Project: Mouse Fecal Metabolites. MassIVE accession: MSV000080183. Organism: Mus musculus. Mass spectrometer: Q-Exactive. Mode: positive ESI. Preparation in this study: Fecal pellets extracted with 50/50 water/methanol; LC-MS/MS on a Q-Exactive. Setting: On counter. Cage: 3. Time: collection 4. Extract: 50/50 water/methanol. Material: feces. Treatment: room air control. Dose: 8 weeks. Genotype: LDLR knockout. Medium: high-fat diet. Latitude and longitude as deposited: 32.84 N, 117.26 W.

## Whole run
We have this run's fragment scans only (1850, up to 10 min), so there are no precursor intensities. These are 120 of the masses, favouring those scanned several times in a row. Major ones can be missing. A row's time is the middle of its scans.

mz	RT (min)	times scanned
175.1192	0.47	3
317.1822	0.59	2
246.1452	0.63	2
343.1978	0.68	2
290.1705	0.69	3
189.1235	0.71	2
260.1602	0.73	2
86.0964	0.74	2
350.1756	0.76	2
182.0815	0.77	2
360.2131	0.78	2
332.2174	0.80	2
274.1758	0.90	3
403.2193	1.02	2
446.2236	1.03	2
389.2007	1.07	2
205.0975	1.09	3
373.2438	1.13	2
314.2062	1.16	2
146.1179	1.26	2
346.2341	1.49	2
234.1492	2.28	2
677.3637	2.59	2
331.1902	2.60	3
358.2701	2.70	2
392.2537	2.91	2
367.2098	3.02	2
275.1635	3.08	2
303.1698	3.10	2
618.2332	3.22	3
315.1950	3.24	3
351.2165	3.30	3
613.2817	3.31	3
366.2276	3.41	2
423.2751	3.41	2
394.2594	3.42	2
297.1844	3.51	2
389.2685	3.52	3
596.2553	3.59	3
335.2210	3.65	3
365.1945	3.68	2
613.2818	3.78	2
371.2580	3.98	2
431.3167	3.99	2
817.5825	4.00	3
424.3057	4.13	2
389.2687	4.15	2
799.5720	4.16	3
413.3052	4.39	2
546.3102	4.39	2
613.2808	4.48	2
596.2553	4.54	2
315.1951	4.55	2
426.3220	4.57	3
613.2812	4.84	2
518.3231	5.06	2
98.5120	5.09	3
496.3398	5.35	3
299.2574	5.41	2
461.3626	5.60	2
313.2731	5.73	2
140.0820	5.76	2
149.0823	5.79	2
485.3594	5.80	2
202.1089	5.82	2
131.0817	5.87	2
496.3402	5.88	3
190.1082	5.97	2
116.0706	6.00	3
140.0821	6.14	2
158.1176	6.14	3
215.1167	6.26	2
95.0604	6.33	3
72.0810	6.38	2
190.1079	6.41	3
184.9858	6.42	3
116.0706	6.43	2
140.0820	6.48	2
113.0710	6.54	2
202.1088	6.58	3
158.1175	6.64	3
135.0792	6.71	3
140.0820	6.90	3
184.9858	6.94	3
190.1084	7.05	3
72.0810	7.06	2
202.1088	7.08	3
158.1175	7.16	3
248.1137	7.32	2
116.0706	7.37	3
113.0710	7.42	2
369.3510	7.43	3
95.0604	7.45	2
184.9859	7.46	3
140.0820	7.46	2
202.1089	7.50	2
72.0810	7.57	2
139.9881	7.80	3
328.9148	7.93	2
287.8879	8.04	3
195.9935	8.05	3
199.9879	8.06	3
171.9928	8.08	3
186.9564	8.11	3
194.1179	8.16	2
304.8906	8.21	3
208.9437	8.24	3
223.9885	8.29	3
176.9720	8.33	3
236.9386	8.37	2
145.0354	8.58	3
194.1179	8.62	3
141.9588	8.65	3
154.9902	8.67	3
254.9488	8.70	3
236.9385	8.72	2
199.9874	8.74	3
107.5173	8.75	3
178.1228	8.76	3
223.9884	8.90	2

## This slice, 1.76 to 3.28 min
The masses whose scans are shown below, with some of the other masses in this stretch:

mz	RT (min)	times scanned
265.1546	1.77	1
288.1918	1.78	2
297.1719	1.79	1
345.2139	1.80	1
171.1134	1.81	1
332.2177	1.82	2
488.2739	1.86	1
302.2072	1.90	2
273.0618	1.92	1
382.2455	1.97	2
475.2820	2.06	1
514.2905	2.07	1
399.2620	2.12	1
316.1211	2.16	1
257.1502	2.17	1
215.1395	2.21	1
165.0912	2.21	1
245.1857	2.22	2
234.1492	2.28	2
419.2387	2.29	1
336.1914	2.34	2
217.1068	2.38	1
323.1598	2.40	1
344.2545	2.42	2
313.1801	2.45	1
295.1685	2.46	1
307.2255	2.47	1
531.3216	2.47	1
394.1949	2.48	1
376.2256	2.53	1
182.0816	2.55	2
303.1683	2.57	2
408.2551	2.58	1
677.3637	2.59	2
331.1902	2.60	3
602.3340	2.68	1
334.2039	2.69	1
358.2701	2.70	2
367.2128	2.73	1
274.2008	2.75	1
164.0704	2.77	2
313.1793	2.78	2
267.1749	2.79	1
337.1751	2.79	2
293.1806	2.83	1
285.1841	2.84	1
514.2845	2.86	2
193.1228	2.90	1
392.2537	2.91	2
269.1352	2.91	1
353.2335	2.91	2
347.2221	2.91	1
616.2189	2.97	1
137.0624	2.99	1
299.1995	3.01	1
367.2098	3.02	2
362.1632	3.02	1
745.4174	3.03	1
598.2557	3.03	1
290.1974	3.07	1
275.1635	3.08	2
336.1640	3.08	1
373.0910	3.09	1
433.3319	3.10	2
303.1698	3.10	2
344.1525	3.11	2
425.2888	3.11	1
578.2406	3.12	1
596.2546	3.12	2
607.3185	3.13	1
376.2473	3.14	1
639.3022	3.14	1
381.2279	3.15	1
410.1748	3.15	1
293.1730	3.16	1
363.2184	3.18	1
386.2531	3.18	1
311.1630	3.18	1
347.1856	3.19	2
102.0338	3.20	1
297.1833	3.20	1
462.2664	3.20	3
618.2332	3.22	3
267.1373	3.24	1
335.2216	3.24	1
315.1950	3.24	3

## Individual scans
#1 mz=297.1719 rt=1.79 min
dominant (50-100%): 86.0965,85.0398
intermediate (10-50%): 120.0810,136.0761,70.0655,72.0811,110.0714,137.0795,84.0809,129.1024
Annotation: Fragments with one fitting formula: 120.0810 C8H10N+, 86.0965 C5H12N+, 85.0398 C3H5N2O+, 84.0809 C5H10N+, 72.0811 C4H10N+, 70.0655 C4H8N+. No confident formula. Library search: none.

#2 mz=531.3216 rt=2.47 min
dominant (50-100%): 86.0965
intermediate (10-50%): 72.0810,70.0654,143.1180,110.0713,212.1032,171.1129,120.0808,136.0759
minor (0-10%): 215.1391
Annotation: Fragments with one fitting formula: 120.0808 C8H10N+, 86.0965 C5H12N+, 72.0810 C4H10N+, 70.0654 C4H8N+. No confident formula. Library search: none.

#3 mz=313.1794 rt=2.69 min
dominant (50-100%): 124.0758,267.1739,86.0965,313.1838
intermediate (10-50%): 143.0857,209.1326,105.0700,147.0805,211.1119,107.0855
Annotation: Neutral losses: CH2O2 to 267.1739. Fragments with one fitting formula: 143.0857 C11H11+, 107.0855 C8H11+, 105.0700 C8H9+, 86.0965 C5H12N+. No confident formula. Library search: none.

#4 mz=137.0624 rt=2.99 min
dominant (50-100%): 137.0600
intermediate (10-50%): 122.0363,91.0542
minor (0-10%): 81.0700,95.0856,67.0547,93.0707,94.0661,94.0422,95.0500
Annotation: Fragments with one fitting formula: 95.0500 C6H7O+, 93.0707 C7H9+. No confident formula. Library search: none.

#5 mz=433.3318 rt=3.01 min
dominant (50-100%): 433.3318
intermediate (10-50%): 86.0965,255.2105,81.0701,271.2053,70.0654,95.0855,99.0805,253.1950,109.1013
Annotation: Fragments with one fitting formula: 109.1013 C8H13+, 95.0855 C7H11+, 86.0965 C5H12N+, 81.0701 C6H9+, 70.0654 C4H8N+. No confident formula. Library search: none.

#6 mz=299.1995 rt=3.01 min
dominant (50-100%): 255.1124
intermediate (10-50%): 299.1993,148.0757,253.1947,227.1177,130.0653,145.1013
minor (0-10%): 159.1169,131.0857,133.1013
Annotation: Ion formula probably C20H27O2+. Some main peaks are unassigned, so the spectrum may be mixed.

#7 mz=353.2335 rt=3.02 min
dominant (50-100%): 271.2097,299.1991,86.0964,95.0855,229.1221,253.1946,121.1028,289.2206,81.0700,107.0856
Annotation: Fragments with one fitting formula: 107.0856 C8H11+, 95.0855 C7H11+, 86.0964 C5H12N+, 81.0700 C6H9+. No confident formula. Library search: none.

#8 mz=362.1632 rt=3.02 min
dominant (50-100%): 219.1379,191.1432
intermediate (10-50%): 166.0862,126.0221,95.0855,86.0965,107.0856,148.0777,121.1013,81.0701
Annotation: Ion formula probably C16H28NO6S+. This ion alone may not settle the call.
Peak formulas, by exact mass: 219.1379 C14H19O2+; 191.1432 C13H19O+; 166.0862 C9H12NO2+; 126.0221 C2H8NO3S+; 121.1013 C9H13+; 107.0856 C8H11+; 95.0855 C7H11+; 86.0965 C5H12N+; 81.0701 C6H9+

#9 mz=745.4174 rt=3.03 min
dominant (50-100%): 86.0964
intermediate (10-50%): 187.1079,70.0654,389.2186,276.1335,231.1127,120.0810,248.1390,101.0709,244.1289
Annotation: Fragments with one fitting formula: 120.0810 C8H10N+, 101.0709 C4H9N2O+, 86.0964 C5H12N+, 70.0654 C4H8N+. No confident formula. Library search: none.

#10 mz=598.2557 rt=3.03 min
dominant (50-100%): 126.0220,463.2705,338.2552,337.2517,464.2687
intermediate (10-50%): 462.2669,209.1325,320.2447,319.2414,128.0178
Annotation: Ion formula probably C26H46NO10S2+. The selected precursor is its M+2 isotope peak.

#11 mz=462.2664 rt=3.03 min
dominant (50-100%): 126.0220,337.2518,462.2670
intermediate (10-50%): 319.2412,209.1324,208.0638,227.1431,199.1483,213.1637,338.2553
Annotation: Ion formula probably C26H40NO4S+.
Peak formulas, by exact mass: 462.2670 C26H40NO4S+ (precursor); 337.2518 C24H33O+; 319.2412 C24H31+; 227.1431 C16H19O+; 213.1637 C16H21+; 209.1324 C16H17+; 208.0638 C7H14NO4S+; 199.1483 C15H19+; 126.0220 C2H8NO3S+

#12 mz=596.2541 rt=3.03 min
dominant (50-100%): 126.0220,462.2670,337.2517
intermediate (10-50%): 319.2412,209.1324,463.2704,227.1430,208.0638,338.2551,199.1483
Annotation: [M+H]+ of C26H45NO10S2; a weak lead is 3-Sulfocholyltaurine, CC(CCC(=O)NCCS(=O)(=O)O)C1CCC2C3C(O)CC4CC(OS(=O)(=O)O)CCC4(C)C3CC(O)C12C or something close to it.
Ranked candidates for C26H45NO10S2 [M+H]+: 3-Sulfocholyltaurine, CC(CCC(=O)NCCS(=O)(=O)O)C1CCC2C3C(O)CC4CC(OS(=O)(=O)O)CCC4(C)C3CC(O)C12C: 40%; CC(CCC(=O)NCCS(=O)(=O)O)C1CCC2C3C(OS(=O)(=O)O)CC4CC(O)CCC4(C)C3CC(O)C12C: 13%; CC(CCC(=O)NCCS(=O)(=O)O)C1CCC2C3C(OS(=O)(=O)O)C(O)C4CC(O)CCC4(C)C3CCC12C: 6%; other: 41%
Peak formulas, by exact mass: 462.2670 C22H40NO9+; 337.2517 C24H33O+; 319.2412 C24H31+; 227.1430 C16H19O+; 209.1324 C16H17+; 208.0638 C7H14NO4S+; 199.1483 C15H19+; 126.0220 C2H8NO3S+

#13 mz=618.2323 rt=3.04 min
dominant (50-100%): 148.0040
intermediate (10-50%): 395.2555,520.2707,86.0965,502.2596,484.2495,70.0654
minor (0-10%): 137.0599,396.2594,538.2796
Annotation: [M+Na]+ of C26H45NO10S2; a weak lead is 3-Sulfocholyltaurine, CC(CCC(=O)NCCS(=O)(=O)O)C1CCC2C3C(O)CC4CC(OS(=O)(=O)O)CCC4(C)C3CC(O)C12C or something close to it. Class: Steroids and steroid derivatives.
Ranked candidates for C26H45NO10S2 [M+Na]+: 3-Sulfocholyltaurine, CC(CCC(=O)NCCS(=O)(=O)O)C1CCC2C3C(O)CC4CC(OS(=O)(=O)O)CCC4(C)C3CC(O)C12C: 13%; CC(CCC(=O)NCCS(=O)(=O)O)C1CCC2C3C(OS(=O)(=O)O)CC4CC(O)CCC4(C)C3CC(O)C12C: 9%; CC(CCC(=O)NCCS(=O)(=O)O)C1CCC2C3C(OS(=O)(=O)O)C(O)C4CC(O)CCC4(C)C3CCC12C: 7%; other: 71%
Peak formulas, by exact mass: 538.2796 C26H45NNaO7S+ loss of SO3; 520.2707 C26H43NNaO6S+ loss of H2O4S; 137.0599 C8H9O2+; 86.0965 C5H12N+; 70.0654 C4H8N+

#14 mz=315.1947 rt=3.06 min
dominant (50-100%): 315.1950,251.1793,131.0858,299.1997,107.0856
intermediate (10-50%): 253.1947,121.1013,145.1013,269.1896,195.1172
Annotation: Neutral losses: CH2O2 to 269.1896, CH2O2 + H2O to 251.1793. Fragments with one fitting formula: 145.1013 C11H13+, 131.0858 C10H11+, 121.1013 C9H13+, 107.0856 C8H11+. No confident formula. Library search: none.

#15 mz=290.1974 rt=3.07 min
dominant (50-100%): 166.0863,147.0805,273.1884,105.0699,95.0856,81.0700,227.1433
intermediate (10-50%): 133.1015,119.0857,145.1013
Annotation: Fragments with one fitting formula: 95.0856 C7H11+, 81.0700 C6H9+. No confident formula. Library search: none.

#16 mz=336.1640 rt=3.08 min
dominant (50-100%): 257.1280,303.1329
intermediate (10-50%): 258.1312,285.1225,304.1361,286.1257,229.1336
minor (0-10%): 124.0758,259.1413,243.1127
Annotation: Likely formula C17H22N2O5 ([M+H]+, ion C17H23N2O5+). The selected precursor is its M+1 isotope peak.

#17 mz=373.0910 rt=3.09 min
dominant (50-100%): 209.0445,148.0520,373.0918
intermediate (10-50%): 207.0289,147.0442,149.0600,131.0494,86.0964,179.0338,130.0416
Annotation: Fragments with one fitting formula: 86.0964 C5H12N+. Candidate ion formulas, none certain: C11H21N2O10S+ 0.34. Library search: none.

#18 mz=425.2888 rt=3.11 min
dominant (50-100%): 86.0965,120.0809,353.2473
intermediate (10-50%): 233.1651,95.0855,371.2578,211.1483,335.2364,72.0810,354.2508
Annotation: Neutral losses: 3 H2O to 371.2578. Fragments with one fitting formula: 120.0809 C8H10N+, 95.0855 C7H11+, 86.0965 C5H12N+, 72.0810 C4H10N+. No confident formula. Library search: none.

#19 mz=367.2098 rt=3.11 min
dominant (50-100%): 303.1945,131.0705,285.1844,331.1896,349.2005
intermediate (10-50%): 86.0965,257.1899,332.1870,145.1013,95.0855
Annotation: Neutral losses: H2O to 349.2005, 2 H2O to 331.1896, CH2O2 + H2O to 303.1945. Fragments with one fitting formula: 145.1013 C11H13+, 95.0855 C7H11+, 86.0965 C5H12N+. No confident formula. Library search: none.

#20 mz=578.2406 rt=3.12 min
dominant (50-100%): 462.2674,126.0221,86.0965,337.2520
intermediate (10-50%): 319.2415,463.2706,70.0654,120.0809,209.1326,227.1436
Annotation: [M+H-H2O]+ of C26H45NO10S2; a weak lead is 3-Sulfocholyltaurine, CC(CCC(=O)NCCS(=O)(=O)O)C1CCC2C3C(O)CC4CC(OS(=O)(=O)O)CCC4(C)C3CC(O)C12C or something close to it. Class: Steroids and steroid derivatives.
Ranked candidates: 3-Sulfocholyltaurine, CC(CCC(=O)NCCS(=O)(=O)O)C1CCC2C3C(O)CC4CC(OS(=O)(=O)O)CCC4(C)C3CC(O)C12C as [M+H-H2O]+: 20%; CC(CCC(=O)NCCS(=O)(=O)O)C1CCC2C3C(OS(=O)(=O)O)CC4CC(O)CCC4(C)C3CC(O)C12C as [M+H-H2O]+: 7%; CC(CCC(=O)NCCS(=O)(=O)O)C1CCC2C3C(O)C=C4CC(OS(=O)(=O)O)CCC4(C)C3CCC12C as [M+H]+: 6%; other: 67%
Peak formulas, by exact mass: 337.2520 C24H33O+; 319.2415 C24H31+; 227.1436 C16H19O+; 209.1326 C16H17+; 126.0221 C2H8NO3S+; 120.0809 C8H10N+; 86.0965 C5H12N+; 70.0654 C4H8N+

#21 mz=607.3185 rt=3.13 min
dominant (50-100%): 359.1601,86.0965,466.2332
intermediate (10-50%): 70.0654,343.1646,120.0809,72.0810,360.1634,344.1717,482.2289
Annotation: Likely formula C33H42N4O7 ([M+H]+, ion C33H43N4O7+).
Peak formulas, by exact mass: 482.2289 C26H32N3O6+; 466.2332 C26H32N3O5+; 359.1601 C19H23N2O5+; 344.1717 C16H26NO7+; 343.1646 C19H23N2O4+; 120.0809 C8H10N+; 86.0965 C5H12N+; 72.0810 C4H10N+; 70.0654 C4H8N+

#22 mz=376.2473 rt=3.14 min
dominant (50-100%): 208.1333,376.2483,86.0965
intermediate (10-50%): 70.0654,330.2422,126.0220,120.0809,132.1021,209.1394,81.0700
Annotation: Likely formula C22H33NO4 ([M+H]+, ion C22H34NO4+).
Ranked candidates for C22H33NO4 [M+H]+: CC1(C(=O)O)CCCC2(C)C1CCC1(C)C3=C(CCC12)CN(CCO)C3=O (in silico): 12%; CC1(C(=O)O)CCCC2(C)C1CCC1(C)C3=C(CCC12)C(=O)N(CCO)C3 (in silico): 3%; other: 85%
Peak formulas, by exact mass: 376.2483 C22H34NO4+ (precursor); 330.2422 C21H32NO2+ loss of CH2O2; 208.1333 C12H18NO2+; 132.1021 C6H14NO2+; 120.0809 C8H10N+; 86.0965 C5H12N+; 81.0700 C6H9+; 70.0654 C4H8N+

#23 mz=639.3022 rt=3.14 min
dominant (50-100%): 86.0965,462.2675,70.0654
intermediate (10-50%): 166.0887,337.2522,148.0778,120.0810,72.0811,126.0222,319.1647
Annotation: Fragments with one fitting formula: 120.0810 C8H10N+, 86.0965 C5H12N+, 72.0811 C4H10N+, 70.0654 C4H8N+. No confident formula. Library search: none.

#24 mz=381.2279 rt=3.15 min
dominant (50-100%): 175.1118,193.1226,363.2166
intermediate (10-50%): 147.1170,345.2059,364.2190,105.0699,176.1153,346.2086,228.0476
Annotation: Likely formula C21H32O6 ([M+H]+, ion C21H33O6+).
Peak formulas, by exact mass: 363.2166 C21H31O5+ loss of H2O; 345.2059 C21H29O4+ loss of 2 H2O; 193.1226 C12H17O2+; 175.1118 C12H15O+; 147.1170 C11H15+; 105.0699 C8H9+

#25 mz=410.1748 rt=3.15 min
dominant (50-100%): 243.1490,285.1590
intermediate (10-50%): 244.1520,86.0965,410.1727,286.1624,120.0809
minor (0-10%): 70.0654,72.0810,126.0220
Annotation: Ion formula probably C19H28N3O5S+.
Peak formulas, by exact mass: 410.1727 C19H28N3O5S+ (precursor); 285.1590 C17H21N2O2+; 243.1490 C15H19N2O+; 126.0220 C2H8NO3S+; 120.0809 C8H10N+; 86.0965 C5H12N+; 72.0810 C4H10N+; 70.0654 C4H8N+

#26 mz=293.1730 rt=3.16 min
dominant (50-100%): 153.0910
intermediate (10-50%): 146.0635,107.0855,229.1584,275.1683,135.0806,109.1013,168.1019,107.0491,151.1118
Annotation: Neutral losses: CH2O2 + H2O to 229.1584. Fragments with one fitting formula: 109.1013 C8H13+, 107.0855 C8H11+. No confident formula. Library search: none.

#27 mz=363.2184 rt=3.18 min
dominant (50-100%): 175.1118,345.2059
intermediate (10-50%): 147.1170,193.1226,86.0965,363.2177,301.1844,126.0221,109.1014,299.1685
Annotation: Comes out with scan 24, and together they fit one molecule, C21H32O6, as [M+H]+ there and [M+H-H2O]+ here. Without that clue: Candidate ion formulas, none certain: C22H27N4O+ 0.53. Top candidate: [M+H]+ of C22H26N4O. If C22H27N4O+: fragments: 345.2059 C22H25N4+, 175.1118 C12H15O+, 147.1170 C11H15+, 109.1014 C8H13+, 86.0965 C5H12N+. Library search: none.

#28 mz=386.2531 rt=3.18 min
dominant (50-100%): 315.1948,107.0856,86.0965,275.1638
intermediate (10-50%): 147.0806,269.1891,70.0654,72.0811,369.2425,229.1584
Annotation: Ion formula probably C20H36NO6+.
Peak formulas, by exact mass: 315.1948 C20H27O3+; 275.1638 C17H23O3+; 269.1891 C19H25O+; 147.0806 C10H11O+; 107.0856 C8H11+

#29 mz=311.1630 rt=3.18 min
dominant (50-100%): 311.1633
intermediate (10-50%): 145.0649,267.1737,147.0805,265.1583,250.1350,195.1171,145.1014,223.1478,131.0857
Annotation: Ion formula probably C20H23O3+. A better scan would help confirm this.
Peak formulas, by exact mass: 311.1633 C20H23O3+ (precursor); 267.1737 C19H23O+ loss of CO2; 265.1583 C19H21O+ loss of CH2O2; 250.1350 C18H18O+•; 223.1478 C17H19+ loss of C3H4O3; 195.1171 C15H15+; 147.0805 C10H11O+; 145.1014 C11H13+; 145.0649 C10H9O+; 131.0857 C10H11+

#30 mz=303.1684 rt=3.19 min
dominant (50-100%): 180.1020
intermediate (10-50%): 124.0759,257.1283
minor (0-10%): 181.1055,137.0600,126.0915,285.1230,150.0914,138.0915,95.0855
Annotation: Likely formula C17H22N2O3 ([M+H]+, ion C17H23N2O3+).
Peak formulas, by exact mass: 257.1283 C15H17N2O2+ loss of C2H6O; 180.1020 C10H14NO2+; 137.0600 C8H9O2+; 126.0915 C7H12NO+; 124.0759 C7H10NO+

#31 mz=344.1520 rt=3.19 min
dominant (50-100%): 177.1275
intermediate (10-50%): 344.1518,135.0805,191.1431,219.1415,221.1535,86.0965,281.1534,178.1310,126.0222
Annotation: Likely formula C16H25NO5S ([M+H]+, ion C16H26NO5S+).
Peak formulas, by exact mass: 344.1518 C16H26NO5S+ (precursor); 221.1535 C14H21O2+; 219.1415 C11H23O2S+; 191.1431 C13H19O+; 177.1275 C12H17O+; 135.0805 C9H11O+; 126.0222 C2H8NO3S+; 86.0965 C5H12N+

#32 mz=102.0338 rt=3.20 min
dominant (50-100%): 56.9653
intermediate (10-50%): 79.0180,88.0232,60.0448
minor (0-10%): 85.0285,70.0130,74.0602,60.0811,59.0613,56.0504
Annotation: No confident formula. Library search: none.

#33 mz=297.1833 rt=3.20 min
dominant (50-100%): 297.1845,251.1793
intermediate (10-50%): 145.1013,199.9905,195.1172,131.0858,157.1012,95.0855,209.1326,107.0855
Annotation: Neutral losses: CH2O2 to 251.1793. Fragments with one fitting formula: 157.1012 C12H13+, 145.1013 C11H13+, 131.0858 C10H11+, 107.0855 C8H11+, 95.0855 C7H11+. No confident formula. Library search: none.

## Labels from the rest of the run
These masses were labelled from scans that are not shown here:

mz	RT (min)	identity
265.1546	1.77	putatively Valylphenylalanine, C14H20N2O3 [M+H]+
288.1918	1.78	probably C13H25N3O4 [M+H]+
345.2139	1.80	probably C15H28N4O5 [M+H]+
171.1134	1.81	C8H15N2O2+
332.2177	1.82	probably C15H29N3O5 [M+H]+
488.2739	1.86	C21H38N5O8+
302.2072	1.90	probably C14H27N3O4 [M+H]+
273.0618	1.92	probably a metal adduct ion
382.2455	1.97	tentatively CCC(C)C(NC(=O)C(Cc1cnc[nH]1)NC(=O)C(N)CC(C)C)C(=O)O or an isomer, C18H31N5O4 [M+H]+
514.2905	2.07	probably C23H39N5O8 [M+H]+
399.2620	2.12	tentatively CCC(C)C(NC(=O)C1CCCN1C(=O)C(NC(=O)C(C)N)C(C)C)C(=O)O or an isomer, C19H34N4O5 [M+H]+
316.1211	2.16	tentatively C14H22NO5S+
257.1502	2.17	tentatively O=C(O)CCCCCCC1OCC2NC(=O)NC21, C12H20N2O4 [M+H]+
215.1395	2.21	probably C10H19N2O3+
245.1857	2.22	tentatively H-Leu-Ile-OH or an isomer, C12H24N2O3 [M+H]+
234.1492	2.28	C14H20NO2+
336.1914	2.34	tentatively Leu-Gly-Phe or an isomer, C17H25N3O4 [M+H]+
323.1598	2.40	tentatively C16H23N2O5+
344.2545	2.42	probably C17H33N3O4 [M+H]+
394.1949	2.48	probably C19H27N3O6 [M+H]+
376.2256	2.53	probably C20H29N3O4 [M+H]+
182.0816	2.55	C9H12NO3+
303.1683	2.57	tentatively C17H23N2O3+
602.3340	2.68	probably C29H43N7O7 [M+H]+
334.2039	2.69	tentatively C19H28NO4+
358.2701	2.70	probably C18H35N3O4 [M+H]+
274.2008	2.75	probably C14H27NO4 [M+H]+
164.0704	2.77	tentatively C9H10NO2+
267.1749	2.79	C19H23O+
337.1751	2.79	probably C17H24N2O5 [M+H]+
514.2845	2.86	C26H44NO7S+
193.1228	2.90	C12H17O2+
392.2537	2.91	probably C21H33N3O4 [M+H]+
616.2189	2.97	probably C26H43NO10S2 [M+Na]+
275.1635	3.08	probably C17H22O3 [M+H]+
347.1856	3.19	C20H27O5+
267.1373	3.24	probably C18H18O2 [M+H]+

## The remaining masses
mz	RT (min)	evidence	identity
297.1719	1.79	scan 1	unlabelled
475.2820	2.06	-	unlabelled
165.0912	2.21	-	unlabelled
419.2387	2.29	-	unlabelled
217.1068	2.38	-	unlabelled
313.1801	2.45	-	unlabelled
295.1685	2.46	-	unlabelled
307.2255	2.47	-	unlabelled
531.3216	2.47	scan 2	unlabelled
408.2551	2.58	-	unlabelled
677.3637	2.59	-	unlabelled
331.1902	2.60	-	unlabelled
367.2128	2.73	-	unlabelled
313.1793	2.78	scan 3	unlabelled
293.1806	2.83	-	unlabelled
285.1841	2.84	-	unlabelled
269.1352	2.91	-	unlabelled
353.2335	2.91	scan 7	unlabelled
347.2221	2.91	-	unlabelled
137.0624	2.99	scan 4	unlabelled
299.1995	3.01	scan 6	tentatively C20H27O2+ (the spectrum may be mixed)
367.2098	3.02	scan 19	unlabelled
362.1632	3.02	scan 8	tentatively C16H28NO6S+
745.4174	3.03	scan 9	unlabelled
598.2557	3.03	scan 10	perhaps an isotope peak of C26H46NO10S2+
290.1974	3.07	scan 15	unlabelled
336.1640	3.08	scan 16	perhaps an isotope peak of C17H23N2O5+
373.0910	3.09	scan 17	unlabelled
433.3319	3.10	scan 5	unlabelled
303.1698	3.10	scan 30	probably C17H22N2O3 [M+H]+
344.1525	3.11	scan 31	probably C16H25NO5S [M+H]+
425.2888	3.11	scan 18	unlabelled
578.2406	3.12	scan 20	tentatively 3-Sulfocholyltaurine or an isomer, C26H45NO10S2 [M+H-H2O]+
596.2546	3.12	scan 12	tentatively 3-Sulfocholyltaurine or an isomer, C26H45NO10S2 [M+H]+
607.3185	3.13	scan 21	probably C33H42N4O7 [M+H]+
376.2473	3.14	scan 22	probably C22H33NO4 [M+H]+
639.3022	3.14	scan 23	unlabelled
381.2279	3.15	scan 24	probably C21H32O6 [M+H]+
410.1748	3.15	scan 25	tentatively C19H28N3O5S+
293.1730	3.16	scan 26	unlabelled
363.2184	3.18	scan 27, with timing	probably [M+H-H2O]+ of the molecule that gives 381.2279 (C21H32O6)
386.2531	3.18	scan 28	tentatively C20H36NO6+
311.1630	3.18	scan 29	tentatively C20H23O3+
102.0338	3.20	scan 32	unlabelled
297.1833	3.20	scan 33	unlabelled
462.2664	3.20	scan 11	tentatively C26H40NO4S+
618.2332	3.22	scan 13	tentatively 3-Sulfocholyltaurine or an isomer, C26H45NO10S2 [M+Na]+
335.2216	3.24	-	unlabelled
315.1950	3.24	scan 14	unlabelled

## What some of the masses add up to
- At 3.15 min, 2 masses probably come from one molecule, C21H32O6: 381.2279 [M+H]+ and 363.2184 [M+H-H2O]+.